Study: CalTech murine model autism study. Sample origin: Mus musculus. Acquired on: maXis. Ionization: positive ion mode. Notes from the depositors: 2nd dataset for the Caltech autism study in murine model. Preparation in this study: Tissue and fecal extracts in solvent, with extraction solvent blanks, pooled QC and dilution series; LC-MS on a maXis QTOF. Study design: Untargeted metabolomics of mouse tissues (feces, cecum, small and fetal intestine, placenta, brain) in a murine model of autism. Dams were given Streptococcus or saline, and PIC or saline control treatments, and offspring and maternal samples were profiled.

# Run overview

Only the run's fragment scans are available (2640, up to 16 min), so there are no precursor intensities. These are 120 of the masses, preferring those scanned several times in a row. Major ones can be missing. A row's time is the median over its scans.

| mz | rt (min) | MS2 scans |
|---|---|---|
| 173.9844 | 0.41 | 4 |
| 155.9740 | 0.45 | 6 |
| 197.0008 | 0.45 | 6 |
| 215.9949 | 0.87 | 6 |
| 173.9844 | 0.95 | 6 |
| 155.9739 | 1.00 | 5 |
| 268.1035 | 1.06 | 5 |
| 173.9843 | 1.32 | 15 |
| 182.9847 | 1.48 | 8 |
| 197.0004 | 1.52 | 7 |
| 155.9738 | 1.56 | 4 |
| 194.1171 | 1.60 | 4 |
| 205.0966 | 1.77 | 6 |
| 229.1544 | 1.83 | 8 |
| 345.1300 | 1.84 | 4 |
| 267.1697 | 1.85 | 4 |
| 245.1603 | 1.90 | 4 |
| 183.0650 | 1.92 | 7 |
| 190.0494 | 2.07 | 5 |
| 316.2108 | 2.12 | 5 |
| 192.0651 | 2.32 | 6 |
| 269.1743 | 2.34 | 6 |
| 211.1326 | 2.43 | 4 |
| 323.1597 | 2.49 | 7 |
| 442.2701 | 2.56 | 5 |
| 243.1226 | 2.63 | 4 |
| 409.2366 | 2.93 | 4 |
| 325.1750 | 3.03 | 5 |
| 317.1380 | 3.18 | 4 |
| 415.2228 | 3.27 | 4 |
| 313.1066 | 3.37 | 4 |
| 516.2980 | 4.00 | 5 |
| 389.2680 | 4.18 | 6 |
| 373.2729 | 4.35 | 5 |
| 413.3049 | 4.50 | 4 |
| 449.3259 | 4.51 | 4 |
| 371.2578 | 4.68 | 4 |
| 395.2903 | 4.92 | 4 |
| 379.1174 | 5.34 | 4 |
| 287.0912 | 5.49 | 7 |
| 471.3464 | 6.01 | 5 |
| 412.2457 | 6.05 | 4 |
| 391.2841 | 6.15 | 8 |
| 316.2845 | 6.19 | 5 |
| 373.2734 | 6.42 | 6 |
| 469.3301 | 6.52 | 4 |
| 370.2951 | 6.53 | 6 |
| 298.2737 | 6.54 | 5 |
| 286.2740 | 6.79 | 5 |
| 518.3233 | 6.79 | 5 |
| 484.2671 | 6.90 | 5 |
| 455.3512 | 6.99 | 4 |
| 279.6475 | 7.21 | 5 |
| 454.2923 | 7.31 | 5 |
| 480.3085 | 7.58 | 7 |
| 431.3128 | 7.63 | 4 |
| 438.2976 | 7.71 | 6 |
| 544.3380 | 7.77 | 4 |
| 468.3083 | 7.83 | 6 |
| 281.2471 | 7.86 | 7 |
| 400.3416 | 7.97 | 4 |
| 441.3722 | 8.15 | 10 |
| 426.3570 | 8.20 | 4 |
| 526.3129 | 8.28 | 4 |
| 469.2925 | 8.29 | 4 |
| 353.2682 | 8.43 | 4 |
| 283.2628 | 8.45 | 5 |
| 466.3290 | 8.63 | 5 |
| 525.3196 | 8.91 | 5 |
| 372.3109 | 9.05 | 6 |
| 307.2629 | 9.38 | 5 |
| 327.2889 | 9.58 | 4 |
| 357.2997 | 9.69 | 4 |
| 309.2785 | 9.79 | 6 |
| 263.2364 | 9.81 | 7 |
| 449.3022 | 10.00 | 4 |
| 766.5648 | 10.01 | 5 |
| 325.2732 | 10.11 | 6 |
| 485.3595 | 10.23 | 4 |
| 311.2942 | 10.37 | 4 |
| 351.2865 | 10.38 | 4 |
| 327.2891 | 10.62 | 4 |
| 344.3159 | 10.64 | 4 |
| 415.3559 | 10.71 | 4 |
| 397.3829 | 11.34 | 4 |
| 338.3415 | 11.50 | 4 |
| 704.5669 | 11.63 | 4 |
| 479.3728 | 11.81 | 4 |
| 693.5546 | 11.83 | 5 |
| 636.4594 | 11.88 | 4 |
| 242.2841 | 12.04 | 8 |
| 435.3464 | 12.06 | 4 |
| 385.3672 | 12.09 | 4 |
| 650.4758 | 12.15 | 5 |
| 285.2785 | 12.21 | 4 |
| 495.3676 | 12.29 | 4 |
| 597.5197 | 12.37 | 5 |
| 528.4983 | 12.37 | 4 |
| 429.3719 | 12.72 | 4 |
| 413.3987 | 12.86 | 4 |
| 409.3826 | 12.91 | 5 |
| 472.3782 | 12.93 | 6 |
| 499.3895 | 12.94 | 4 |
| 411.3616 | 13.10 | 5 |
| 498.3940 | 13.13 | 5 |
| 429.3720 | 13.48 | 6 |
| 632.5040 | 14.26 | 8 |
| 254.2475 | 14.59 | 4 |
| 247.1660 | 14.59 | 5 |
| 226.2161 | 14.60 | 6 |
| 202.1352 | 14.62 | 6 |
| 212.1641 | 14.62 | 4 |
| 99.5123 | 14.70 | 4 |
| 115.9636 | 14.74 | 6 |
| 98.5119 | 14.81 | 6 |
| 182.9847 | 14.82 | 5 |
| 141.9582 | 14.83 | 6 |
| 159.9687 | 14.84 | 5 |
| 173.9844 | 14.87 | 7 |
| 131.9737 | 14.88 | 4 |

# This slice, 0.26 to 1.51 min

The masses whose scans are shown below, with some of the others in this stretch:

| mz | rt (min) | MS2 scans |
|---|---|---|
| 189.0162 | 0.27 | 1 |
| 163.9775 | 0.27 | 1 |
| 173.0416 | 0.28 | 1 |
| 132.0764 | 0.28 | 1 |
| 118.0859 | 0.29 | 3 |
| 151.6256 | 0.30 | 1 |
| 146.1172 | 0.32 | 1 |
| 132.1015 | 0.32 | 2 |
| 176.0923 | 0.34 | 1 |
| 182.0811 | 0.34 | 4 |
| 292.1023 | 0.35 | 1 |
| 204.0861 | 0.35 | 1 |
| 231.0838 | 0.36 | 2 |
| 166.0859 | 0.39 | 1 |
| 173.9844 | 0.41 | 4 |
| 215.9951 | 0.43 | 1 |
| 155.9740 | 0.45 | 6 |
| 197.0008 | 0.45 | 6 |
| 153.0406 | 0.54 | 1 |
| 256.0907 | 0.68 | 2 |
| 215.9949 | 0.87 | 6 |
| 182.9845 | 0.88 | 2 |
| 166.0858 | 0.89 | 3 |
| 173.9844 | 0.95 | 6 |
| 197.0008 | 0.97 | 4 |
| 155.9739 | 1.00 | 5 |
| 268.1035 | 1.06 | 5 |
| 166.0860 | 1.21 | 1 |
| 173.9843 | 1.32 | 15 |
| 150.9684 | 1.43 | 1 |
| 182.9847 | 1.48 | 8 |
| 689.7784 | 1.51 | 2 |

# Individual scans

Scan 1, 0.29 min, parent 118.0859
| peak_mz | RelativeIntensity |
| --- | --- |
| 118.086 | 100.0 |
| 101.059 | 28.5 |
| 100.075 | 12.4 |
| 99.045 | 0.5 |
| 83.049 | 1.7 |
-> The ion is C5H12NO2+.
Fragment ions: 118.086 C5H12NO2+ (precursor) | 101.059 C5H9O2+ loss of NH3 | 100.075 C5H10NO+ loss of H2O | 83.049 C5H7O+ loss of H2O + NH3

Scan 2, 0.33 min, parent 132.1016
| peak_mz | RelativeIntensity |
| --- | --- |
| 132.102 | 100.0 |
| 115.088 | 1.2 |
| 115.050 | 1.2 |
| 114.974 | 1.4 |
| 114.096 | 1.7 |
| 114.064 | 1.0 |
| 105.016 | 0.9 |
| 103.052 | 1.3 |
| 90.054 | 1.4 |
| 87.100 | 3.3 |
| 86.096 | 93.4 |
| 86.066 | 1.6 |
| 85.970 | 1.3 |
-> Ion C6H14NO2+, likely [M+H]+ of C6H13NO2; structure open. A better scan would help confirm this.
Fragment ions: 132.102 C6H14NO2+ (precursor) | 86.096 C5H12N+ loss of CH2O2
Structure candidates for C6H13NO2 [M+H]+, most likely first: 0.16 Leucine, CC(C)CC(N)C(=O)O | 0.04 Isoleucine, CCC(C)C(N)C(=O)O | 0.80 not listed

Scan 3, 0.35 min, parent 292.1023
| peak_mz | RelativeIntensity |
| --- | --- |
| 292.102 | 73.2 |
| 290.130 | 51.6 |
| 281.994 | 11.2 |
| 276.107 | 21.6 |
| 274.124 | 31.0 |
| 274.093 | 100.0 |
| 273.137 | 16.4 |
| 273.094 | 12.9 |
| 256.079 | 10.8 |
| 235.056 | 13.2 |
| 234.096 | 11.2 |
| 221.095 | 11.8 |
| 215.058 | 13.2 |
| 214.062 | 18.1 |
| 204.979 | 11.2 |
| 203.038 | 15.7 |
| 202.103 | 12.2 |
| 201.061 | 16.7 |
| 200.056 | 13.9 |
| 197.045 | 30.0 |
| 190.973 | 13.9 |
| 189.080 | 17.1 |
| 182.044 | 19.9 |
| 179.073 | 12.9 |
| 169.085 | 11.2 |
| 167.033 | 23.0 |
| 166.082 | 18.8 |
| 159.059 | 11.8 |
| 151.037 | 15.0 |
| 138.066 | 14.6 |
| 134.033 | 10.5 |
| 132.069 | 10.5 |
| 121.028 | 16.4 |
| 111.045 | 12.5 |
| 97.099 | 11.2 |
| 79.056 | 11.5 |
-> Ion C11H18NO8+, likely [M+H]+ of C11H17NO8; structure open.

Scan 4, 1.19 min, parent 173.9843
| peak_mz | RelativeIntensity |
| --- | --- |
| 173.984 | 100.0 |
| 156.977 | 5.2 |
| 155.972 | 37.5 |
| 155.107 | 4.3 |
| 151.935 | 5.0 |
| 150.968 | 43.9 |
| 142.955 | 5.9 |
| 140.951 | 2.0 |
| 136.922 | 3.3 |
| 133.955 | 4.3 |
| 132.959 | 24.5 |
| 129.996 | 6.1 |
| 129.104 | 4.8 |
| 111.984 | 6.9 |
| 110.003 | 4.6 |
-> Likely inorganic or metal-containing ion.

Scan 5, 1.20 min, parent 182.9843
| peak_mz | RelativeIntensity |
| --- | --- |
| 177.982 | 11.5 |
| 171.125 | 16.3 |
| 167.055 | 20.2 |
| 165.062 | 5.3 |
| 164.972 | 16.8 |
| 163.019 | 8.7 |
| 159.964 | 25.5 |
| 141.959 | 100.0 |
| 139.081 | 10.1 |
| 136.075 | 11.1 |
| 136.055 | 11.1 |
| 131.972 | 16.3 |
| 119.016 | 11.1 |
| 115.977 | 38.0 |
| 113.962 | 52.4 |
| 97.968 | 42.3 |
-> Likely inorganic or metal-containing ion.

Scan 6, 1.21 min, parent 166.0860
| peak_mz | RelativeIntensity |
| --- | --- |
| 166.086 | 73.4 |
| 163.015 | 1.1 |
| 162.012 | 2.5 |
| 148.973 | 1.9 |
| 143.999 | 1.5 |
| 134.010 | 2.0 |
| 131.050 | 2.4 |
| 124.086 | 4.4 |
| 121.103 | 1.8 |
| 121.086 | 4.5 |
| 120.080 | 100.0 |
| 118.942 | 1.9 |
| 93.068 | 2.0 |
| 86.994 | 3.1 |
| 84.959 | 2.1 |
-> [M+H]+ of C9H11NO2, probably Phenylalanine, NC(Cc1ccccc1)C(=O)O. Class: Carboxylic acids and derivatives. A better scan would help confirm this.
Fragment ions: 166.086 C9H12NO2+ (precursor) | 120.080 C8H10N+ phenylalanine immonium
Structure candidates for C9H11NO2 [M+H]+, most likely first: 0.85 Phenylalanine, NC(Cc1ccccc1)C(=O)O | 0.15 not listed

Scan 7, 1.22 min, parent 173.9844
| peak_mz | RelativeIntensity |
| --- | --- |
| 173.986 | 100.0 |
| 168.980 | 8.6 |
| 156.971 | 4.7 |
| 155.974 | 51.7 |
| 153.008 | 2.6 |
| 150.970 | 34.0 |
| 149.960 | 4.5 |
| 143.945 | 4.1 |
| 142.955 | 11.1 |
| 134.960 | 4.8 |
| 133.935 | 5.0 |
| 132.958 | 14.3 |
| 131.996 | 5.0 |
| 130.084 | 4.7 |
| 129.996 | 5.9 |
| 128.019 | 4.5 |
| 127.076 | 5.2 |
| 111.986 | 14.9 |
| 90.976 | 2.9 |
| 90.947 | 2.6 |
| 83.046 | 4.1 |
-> Likely inorganic or metal-containing ion.

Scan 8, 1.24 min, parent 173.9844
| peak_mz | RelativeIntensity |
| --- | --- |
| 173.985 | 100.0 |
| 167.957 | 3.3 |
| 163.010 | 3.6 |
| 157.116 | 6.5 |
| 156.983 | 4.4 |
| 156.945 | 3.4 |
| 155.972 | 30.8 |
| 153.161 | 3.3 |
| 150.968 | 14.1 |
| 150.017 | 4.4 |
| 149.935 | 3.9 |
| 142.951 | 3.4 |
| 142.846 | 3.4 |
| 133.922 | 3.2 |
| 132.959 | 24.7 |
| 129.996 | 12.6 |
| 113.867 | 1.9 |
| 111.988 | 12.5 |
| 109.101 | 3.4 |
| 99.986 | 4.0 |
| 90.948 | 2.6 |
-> Likely inorganic or metal-containing ion.

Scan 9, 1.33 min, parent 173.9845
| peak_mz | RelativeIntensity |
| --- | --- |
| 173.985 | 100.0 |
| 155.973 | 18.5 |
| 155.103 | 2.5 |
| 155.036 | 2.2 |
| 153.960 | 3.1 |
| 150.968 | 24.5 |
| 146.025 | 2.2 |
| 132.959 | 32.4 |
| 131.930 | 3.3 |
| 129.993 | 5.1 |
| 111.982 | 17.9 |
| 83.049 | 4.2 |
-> Likely inorganic or metal-containing ion.

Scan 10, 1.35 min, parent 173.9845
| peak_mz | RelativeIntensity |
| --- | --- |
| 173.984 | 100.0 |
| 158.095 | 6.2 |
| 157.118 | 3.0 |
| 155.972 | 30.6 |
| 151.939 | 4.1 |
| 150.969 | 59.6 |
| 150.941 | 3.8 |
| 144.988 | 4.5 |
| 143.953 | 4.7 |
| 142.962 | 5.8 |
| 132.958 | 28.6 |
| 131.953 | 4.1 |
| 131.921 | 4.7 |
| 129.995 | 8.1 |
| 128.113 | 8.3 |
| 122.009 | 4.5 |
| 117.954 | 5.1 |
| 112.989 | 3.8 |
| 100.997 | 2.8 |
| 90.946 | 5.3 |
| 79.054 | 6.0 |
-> Likely inorganic or metal-containing ion.

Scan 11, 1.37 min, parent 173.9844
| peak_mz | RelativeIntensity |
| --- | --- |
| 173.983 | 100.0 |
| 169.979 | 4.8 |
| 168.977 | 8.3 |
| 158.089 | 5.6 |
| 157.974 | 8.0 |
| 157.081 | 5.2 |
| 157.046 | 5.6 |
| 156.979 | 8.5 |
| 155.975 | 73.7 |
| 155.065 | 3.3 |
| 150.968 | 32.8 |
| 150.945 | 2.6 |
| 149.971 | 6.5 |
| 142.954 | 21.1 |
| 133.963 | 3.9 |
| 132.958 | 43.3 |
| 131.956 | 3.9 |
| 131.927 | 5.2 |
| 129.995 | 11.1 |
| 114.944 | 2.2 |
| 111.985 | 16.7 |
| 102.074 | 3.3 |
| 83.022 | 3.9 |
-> Likely inorganic or metal-containing ion.

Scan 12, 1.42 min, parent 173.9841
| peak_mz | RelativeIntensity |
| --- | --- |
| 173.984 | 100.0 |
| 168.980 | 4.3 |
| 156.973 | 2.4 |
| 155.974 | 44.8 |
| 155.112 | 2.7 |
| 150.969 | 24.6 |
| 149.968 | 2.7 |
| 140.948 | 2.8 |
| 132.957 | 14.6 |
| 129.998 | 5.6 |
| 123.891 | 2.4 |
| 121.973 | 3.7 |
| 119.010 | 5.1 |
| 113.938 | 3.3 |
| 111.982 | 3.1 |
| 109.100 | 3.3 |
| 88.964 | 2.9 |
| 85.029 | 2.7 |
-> Likely inorganic or metal-containing ion.

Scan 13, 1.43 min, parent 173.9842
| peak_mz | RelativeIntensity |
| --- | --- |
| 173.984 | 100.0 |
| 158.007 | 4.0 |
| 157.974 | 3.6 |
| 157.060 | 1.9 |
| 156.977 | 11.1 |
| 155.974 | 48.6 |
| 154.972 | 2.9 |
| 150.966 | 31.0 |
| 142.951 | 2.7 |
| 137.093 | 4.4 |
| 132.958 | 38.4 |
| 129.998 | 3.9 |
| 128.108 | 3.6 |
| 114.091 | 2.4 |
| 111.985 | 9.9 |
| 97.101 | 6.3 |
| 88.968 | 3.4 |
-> Likely inorganic or metal-containing ion.

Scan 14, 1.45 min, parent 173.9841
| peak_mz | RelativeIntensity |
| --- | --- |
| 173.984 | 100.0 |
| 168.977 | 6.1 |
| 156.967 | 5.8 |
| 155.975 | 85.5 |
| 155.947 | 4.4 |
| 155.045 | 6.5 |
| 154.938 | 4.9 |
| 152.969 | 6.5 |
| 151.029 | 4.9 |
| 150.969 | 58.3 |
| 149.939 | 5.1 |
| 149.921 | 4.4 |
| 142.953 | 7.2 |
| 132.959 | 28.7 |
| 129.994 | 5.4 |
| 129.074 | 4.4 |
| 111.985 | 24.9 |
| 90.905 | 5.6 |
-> Likely inorganic or metal-containing ion.

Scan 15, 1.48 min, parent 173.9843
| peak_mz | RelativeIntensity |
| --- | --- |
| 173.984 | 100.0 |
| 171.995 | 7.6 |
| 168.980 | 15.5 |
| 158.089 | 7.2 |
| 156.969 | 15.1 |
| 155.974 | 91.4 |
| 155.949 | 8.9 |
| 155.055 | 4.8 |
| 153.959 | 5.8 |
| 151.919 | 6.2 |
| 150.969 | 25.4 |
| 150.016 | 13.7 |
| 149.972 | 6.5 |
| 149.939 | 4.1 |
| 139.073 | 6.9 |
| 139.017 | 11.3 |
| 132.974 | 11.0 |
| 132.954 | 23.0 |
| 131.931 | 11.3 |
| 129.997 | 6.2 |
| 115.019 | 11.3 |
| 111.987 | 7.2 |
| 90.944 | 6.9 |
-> Likely inorganic or metal-containing ion.

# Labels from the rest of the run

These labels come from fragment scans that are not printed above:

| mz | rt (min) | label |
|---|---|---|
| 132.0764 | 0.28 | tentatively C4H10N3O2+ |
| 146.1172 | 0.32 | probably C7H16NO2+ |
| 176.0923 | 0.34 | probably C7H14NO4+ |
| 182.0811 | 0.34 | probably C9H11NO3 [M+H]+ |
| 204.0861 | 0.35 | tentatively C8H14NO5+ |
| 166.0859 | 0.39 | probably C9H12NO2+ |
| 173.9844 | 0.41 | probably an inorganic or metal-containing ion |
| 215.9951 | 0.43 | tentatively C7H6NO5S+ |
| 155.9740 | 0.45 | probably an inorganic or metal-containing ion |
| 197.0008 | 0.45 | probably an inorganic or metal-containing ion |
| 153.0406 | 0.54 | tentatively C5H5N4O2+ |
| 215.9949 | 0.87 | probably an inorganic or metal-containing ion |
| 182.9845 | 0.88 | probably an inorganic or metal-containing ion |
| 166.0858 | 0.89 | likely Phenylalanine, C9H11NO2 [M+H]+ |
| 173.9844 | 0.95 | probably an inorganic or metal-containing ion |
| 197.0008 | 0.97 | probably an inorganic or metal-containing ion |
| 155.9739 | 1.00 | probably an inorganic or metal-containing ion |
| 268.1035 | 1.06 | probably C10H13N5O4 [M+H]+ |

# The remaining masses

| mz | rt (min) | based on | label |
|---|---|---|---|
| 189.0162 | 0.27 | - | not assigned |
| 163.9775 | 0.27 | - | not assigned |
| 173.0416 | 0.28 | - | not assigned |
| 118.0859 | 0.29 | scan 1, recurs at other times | C5H12NO2+ (perhaps background, or a peak's tail) |
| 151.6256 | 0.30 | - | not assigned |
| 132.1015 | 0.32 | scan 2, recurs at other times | probably C6H13NO2 [M+H]+ (perhaps background, or a peak's tail) |
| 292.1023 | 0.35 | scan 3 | probably C11H17NO8 [M+H]+ |
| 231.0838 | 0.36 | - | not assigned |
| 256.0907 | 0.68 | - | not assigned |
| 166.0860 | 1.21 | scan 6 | likely Phenylalanine, C9H11NO2 [M+H]+ |
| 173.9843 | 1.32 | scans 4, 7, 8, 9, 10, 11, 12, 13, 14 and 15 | probably an inorganic or metal-containing ion |
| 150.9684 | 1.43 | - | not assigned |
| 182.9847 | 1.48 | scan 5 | probably an inorganic or metal-containing ion |
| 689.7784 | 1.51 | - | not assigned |